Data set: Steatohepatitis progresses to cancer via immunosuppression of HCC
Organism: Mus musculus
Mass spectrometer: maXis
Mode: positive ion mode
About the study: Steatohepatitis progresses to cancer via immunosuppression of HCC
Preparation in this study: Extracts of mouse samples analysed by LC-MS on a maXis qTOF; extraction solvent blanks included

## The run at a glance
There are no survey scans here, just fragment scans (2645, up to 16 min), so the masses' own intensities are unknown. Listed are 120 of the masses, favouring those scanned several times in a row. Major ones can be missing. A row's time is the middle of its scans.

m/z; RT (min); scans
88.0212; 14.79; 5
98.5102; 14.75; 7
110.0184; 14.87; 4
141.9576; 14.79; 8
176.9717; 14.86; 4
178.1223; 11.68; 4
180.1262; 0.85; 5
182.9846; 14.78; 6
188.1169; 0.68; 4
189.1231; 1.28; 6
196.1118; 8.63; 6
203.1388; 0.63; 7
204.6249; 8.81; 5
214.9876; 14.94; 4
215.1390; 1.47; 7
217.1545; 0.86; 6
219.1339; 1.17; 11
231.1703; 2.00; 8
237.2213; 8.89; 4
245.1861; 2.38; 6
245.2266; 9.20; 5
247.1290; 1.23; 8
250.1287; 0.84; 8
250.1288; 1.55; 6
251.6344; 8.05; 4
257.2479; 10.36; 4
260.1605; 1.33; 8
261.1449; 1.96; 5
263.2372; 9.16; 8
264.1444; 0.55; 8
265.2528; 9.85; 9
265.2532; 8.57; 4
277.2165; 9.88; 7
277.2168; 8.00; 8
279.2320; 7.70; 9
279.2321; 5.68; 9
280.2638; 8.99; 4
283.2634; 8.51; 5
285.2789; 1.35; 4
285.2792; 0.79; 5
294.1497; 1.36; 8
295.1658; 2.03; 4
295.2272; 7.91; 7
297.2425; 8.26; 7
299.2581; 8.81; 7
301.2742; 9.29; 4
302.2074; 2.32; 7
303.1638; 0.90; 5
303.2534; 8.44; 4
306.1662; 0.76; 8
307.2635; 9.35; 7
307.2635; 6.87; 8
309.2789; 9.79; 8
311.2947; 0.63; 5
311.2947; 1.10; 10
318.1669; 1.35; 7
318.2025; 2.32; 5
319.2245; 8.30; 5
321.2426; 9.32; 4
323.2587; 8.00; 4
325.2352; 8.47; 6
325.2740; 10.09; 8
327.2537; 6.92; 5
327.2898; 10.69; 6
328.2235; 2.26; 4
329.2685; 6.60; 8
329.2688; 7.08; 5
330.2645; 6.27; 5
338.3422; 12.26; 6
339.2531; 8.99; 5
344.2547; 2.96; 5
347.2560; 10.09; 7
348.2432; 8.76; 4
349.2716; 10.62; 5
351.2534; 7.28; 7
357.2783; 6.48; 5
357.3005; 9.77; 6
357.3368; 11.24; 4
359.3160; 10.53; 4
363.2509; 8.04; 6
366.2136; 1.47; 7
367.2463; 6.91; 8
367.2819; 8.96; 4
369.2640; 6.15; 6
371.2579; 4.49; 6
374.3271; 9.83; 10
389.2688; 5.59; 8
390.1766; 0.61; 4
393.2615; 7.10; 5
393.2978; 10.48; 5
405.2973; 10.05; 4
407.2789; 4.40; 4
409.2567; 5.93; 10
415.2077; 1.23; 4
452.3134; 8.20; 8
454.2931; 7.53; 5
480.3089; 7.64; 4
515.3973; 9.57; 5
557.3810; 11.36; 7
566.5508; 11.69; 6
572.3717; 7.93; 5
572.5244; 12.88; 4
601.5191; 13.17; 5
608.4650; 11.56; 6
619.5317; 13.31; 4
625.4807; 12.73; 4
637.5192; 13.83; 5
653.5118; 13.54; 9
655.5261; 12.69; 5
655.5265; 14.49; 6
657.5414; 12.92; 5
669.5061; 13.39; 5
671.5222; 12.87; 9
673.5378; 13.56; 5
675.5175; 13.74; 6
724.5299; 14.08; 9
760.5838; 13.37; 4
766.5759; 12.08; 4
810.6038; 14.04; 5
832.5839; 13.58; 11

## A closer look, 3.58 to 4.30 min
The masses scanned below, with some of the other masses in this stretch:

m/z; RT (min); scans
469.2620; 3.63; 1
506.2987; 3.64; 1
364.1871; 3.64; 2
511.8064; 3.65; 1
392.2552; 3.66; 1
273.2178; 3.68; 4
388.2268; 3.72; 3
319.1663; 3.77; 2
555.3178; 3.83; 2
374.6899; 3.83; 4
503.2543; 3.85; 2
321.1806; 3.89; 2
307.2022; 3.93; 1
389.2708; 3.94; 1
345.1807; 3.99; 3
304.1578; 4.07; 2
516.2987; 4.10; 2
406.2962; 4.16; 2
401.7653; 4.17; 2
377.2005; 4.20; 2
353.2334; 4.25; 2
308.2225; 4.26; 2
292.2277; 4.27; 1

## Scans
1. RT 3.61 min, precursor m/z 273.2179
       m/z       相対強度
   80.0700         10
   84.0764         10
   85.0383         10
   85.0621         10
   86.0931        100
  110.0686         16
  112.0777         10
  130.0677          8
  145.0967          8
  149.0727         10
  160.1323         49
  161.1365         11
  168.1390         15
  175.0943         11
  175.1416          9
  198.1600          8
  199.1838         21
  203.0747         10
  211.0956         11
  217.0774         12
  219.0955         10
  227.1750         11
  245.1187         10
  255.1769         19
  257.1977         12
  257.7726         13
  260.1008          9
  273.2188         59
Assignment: Losses from the precursor: C2H6O to 227.1750. Fragments with one fitting formula: 145.0967 C6H13N2O2+.

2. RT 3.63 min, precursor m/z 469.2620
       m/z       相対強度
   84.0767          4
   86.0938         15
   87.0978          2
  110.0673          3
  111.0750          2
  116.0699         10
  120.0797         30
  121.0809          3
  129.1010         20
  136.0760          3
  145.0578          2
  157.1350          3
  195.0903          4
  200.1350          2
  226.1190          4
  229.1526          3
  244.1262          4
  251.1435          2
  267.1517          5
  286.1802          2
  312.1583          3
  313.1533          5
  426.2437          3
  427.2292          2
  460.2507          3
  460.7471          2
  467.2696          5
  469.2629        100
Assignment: Fragments with one fitting formula: 136.0760 C8H10NO+, 120.0797 C8H10N+, 116.0699 C5H10NO2+. Often a marker: 120.0797 (phenylalanine immonium); isomers are possible.

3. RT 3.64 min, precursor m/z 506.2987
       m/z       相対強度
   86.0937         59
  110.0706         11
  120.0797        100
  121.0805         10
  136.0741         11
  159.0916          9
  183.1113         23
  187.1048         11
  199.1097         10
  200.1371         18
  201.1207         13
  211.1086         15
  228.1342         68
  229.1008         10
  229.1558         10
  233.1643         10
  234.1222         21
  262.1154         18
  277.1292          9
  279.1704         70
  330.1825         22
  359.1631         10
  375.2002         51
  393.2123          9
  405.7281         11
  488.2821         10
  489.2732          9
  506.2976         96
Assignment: Tentative composition C25H40N5O6+.
Ranked candidates for C25H39N5O6 [M+H]+:
CC(C)CC(N)C(=O)NCC(=O)NCC(=O)NC(Cc1ccccc1)C(=O)NC(CC(C)C)C(=O)O, p=0.14
none of these, p=0.86
Peak assignments:
506.2976 precursor
488.2821 C25H38N5O5+
393.2123 C19H29N4O5+
375.2002 C19H27N4O4+
330.1825 C23H24NO+
279.1704 C15H23N2O3+
277.1292 C13H17N4O3+
234.1222 C12H16N3O2+
233.1643 C14H21N2O+
229.1558 C14H19N3+•
229.1008 C18H13+
228.1342 C10H18N3O3+
211.1086 C13H13N3+•
199.1097 C12H13N3+•
183.1113 C9H15N2O2+
159.0916 C10H11N2+
136.0741 C6H8N4+•
120.0797 C8H10N+
110.0706 C5H8N3+

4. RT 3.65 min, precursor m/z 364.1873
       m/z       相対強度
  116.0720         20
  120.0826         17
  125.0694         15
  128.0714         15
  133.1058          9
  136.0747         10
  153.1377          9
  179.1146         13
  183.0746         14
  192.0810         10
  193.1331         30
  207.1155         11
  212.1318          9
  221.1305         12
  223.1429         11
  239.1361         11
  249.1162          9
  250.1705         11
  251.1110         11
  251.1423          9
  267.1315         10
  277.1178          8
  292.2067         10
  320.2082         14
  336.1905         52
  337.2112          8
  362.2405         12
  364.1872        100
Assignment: Tentative composition C18H26N3O5+. A better scan would help confirm this.
Peak assignments:
364.1872 precursor
336.1905 C17H26N3O4+
277.1178 C14H17N2O4+
267.1315 C13H19N2O4+
223.1429 C12H19N2O2+
221.1305 C17H17+
207.1155 C16H15+
193.1331 C11H17N2O+
192.0810 C14H10N+
183.0746 C8H11N2O3+
153.1377 C9H17N2+
136.0747 C8H10NO+
125.0694 C6H9N2O+

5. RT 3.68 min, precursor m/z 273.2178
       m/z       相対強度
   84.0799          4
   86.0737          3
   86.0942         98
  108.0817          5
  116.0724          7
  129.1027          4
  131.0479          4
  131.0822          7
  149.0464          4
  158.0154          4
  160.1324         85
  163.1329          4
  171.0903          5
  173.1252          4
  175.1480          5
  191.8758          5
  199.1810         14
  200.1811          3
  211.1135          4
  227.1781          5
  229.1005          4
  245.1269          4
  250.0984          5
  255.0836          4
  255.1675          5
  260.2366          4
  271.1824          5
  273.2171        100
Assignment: Tentative composition C14H29N2O3+. A better scan would help confirm this.

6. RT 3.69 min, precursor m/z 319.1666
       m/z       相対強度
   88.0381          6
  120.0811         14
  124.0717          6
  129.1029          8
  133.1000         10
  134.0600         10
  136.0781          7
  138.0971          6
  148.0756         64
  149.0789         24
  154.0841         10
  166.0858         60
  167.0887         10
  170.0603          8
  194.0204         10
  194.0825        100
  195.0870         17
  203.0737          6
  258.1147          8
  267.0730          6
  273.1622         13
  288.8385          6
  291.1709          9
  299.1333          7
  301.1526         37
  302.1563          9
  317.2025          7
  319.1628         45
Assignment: C17H23N2O4+; most likely C17H22N2O4 as [M+H]+. No structure assigned. A better scan would help confirm this.
Ranked candidates for C17H22N2O4 [M+H]+:
CCc1c(Cc2[nH]c(C(=O)O)c(C)c2CC)[nH]c(C(=O)O)c1C, p=0.17
none of these, p=0.83
Peak assignments:
319.1628 precursor
301.1526 C17H21N2O3+
170.0603 C11H8NO+
166.0858 C9H12NO2+
148.0756 C9H10NO+
134.0600 C8H8NO+
133.1000 C10H13+
120.0811 C8H10N+
88.0381 C3H6NO2+

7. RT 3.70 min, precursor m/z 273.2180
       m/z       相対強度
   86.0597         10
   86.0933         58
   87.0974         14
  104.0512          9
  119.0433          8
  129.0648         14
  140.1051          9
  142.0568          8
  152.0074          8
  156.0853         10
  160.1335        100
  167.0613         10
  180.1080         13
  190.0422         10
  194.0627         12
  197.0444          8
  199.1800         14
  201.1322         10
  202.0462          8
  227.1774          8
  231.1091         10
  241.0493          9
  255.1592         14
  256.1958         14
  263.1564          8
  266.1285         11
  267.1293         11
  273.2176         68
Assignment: Tentative composition C14H29N2O3+. A better scan would help confirm this.

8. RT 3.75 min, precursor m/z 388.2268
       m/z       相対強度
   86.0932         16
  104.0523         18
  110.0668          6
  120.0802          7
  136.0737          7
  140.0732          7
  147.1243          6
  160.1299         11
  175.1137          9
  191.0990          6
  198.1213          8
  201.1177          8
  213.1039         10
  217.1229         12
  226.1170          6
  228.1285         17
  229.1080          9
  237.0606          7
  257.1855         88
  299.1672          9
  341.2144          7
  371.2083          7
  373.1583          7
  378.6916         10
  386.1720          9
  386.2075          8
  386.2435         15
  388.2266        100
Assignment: Tentatively CSCCC(N)C(=O)NCC1CCC(C(=O)NC(C(=O)O)C(C)C)CC1 (C18H33N3O4S, [M+H]+).
Ranked candidates for C18H33N3O4S [M+H]+:
CSCCC(N)C(=O)NCC1CCC(C(=O)NC(C(=O)O)C(C)C)CC1, p=0.68
none of these, p=0.32
Peak assignments:
388.2266 precursor
299.1672 C16H27O3S+
257.1855 C13H25N2O3+
226.1170 C10H16N3O3+
213.1039 C10H17N2OS+
175.1137 C9H19OS+
120.0802 C8H10N+
104.0523 C4H10NS+

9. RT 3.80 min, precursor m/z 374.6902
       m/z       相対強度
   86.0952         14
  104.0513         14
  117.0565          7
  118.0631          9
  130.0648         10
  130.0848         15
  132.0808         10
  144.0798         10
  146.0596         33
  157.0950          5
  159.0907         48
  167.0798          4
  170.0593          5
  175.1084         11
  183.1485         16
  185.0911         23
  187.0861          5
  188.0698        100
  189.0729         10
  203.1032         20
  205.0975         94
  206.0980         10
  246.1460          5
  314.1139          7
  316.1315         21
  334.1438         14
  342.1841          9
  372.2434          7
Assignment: Fragments with one fitting formula: 159.0907 C10H11N2+, 144.0798 C10H10N+, 132.0808 C9H10N+, 130.0648 C9H8N+, 86.0952 C5H12N+. Often a marker: 159.0907 (tryptophan immonium); isomers are possible.

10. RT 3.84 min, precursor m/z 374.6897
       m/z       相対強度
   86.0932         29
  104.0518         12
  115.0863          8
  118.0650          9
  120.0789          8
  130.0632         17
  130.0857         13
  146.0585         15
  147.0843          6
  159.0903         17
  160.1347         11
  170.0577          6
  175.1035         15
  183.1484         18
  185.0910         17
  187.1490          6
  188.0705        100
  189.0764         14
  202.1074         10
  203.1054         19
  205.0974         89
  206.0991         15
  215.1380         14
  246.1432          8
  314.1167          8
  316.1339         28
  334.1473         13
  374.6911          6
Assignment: Fragments with one fitting formula: 159.0903 C10H11N2+, 118.0650 C8H8N+, 115.0863 C5H11N2O+. Often a marker: 159.0903 (tryptophan immonium); isomers are possible.

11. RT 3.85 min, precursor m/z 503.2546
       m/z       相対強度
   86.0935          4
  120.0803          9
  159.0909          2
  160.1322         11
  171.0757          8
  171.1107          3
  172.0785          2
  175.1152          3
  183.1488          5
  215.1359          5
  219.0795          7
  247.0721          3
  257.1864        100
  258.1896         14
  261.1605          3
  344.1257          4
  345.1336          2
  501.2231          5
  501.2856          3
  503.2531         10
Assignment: C22H39N4O7S+; most likely C22H38N4O7S as [M+H]+. No structure assigned.
Peak assignments:
503.2531 precursor
257.1864 C16H23N3+•
183.1488 C10H19N2O+
171.0757 C7H11N2O3+
160.1322 C8H18NO2+
120.0803 C8H10N+

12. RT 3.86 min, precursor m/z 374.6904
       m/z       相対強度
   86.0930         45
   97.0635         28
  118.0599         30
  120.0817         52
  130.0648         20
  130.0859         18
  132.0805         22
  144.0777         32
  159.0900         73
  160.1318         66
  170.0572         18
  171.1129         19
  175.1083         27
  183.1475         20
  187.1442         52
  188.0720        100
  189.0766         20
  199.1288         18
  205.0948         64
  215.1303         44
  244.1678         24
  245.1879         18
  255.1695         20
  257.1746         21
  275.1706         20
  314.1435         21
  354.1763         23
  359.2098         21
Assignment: Fragments with one fitting formula: 132.0805 C9H10N+, 130.0859 C6H12NO2+, 130.0648 C9H8N+. Often a marker: 130.0648 (indole methylene); isomers are possible.

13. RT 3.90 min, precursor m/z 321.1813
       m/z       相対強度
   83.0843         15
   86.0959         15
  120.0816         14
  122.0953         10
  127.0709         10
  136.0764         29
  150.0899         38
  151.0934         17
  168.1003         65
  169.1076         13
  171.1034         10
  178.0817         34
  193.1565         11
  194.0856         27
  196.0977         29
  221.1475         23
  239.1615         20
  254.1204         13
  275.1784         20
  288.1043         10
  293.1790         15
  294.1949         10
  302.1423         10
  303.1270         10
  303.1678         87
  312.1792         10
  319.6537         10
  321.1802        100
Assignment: C17H25N2O4+; most likely C17H24N2O4 as [M+H]+. No structure assigned.

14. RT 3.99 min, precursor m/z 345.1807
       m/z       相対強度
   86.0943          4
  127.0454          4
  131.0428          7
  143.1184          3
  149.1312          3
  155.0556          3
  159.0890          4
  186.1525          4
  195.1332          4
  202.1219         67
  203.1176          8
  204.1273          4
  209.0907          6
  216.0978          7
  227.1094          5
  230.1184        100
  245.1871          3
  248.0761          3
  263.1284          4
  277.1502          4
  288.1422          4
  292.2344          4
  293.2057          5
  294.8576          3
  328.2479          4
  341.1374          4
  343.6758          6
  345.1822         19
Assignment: C19H25N2O4+; most likely C19H24N2O4 as [M+H]+. No structure assigned.

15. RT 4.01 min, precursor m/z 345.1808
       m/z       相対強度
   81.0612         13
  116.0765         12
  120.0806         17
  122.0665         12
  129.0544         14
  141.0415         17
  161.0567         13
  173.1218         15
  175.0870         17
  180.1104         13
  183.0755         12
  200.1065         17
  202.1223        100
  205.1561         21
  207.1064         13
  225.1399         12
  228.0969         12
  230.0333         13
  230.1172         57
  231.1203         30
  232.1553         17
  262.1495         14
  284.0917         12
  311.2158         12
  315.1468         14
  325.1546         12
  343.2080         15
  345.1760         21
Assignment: C19H25N2O4+; most likely C19H24N2O4 as [M+H]+. No structure assigned.

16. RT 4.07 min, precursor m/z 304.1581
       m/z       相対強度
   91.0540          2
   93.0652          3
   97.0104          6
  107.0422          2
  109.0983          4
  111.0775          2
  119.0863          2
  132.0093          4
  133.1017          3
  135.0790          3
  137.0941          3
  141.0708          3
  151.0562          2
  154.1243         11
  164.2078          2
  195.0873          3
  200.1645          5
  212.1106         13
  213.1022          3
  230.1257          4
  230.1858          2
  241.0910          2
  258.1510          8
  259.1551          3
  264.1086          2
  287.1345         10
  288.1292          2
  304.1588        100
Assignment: Losses from the precursor: CH2O2 to 258.1510. Fragments with one fitting formula: 91.0540 C7H7+. Often a marker: 91.0540 (benzyl or tropylium); isomers are possible.

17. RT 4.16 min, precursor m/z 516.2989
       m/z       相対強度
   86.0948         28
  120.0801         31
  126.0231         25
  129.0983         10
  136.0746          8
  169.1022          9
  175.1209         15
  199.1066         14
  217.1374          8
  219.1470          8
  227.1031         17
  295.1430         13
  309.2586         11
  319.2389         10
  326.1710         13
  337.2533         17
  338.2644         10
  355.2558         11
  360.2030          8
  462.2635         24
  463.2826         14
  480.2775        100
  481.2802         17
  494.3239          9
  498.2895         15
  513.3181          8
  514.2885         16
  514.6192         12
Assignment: C26H46NO7S+; most likely C26H45NO7S as [M+H]+. No structure assigned.
Ranked candidates for C26H45NO7S [M+H]+:
taurohyocholic acid, CC(CCC(=O)NCCS(=O)(=O)O)C1CCC2C3C(O)C(O)C4CC(O)CCC4(C)C3CCC12C, p=0.14
CC(CCC(=O)NCCS(=O)(=O)O)C1CCC2C3(O)CCC4CC(O)CCC4(C)C3CC(O)C12C, p=0.07
CC(CCC(=O)NCCS(=O)(=O)O)C1CCC2C3C(O)CC4CC(O)CCC4(C)C3(O)CCC12C, p=0.03
none of these, p=0.76
Peak assignments:
480.2775 C26H42NO5S+
462.2635 C26H40NO4S+
337.2533 C21H37OS+
326.1710 C17H26O6+•
319.2389 C24H31+
309.2586 C20H37S+
136.0746 C8H10NO+
120.0801 C8H10N+

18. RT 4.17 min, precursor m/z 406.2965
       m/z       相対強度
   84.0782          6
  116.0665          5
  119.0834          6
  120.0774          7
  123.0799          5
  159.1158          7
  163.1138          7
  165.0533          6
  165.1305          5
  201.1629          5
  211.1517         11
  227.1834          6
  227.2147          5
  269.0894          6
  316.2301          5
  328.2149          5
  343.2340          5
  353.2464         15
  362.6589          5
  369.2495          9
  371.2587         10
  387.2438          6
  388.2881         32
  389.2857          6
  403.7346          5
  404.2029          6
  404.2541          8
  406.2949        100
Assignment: Composition C24H40NO4+; not identified further. A better scan would help confirm this.

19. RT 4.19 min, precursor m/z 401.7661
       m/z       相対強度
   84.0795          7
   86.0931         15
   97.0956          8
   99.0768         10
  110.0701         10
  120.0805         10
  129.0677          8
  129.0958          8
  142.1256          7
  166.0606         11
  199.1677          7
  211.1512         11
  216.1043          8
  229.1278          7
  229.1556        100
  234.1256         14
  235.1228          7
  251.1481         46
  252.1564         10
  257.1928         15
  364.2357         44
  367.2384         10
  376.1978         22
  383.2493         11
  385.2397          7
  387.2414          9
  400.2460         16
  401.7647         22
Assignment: Fragments with one fitting formula: 120.0805 C8H10N+, 110.0701 C5H8N3+.

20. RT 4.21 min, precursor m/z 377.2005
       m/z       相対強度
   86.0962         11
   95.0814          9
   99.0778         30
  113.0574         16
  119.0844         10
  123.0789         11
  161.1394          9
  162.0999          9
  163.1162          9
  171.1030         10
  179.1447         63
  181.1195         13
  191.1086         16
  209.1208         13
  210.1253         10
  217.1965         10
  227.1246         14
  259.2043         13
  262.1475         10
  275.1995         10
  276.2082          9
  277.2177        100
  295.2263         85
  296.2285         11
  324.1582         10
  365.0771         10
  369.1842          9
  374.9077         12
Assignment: Fragments with one fitting formula: 161.1394 C6H17N4O+, 119.0844 C9H11+, 86.0962 C5H12N+.

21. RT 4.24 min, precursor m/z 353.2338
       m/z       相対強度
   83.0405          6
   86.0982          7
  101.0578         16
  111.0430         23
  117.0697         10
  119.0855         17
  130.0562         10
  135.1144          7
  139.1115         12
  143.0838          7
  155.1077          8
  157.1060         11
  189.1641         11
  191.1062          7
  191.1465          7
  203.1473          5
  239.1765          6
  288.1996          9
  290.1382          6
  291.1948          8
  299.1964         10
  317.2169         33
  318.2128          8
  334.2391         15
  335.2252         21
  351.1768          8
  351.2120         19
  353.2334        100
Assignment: Fragments with one fitting formula: 139.1115 C9H15O+, 119.0855 C9H11+, 117.0697 C9H9+.

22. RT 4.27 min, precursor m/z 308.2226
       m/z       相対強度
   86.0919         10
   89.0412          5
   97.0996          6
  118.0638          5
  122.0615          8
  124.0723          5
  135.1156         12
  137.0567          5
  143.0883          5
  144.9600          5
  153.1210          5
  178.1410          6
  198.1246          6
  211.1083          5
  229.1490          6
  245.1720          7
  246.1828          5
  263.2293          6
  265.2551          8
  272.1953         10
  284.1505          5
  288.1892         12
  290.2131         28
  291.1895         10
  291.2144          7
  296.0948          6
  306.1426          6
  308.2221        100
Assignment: Tentative composition C18H30NO3+.

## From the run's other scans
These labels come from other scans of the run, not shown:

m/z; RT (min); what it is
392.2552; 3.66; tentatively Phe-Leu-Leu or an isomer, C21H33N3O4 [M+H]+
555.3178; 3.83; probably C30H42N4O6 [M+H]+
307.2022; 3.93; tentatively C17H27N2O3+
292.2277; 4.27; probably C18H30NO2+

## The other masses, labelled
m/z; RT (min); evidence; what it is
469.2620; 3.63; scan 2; no label
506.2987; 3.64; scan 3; tentatively C25H40N5O6+
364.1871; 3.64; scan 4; tentatively C18H26N3O5+
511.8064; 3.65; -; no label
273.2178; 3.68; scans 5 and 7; tentatively C14H29N2O3+
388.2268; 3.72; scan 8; tentatively CSCCC(N)C(=O)NCC1CCC(C(=O)NC(C(=O)O)C(C)C)CC1, C18H33N3O4S [M+H]+
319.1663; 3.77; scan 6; probably C17H22N2O4 [M+H]+
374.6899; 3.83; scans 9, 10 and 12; no label
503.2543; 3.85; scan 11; probably C22H38N4O7S [M+H]+
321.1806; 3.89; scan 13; probably C17H24N2O4 [M+H]+
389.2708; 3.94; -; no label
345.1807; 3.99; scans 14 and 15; probably C19H24N2O4 [M+H]+
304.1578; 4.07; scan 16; no label
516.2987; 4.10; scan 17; probably C26H45NO7S [M+H]+
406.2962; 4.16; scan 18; probably C24H40NO4+
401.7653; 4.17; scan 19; no label
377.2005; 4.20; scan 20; no label
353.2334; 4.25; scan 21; no label
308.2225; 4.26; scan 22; tentatively C18H30NO3+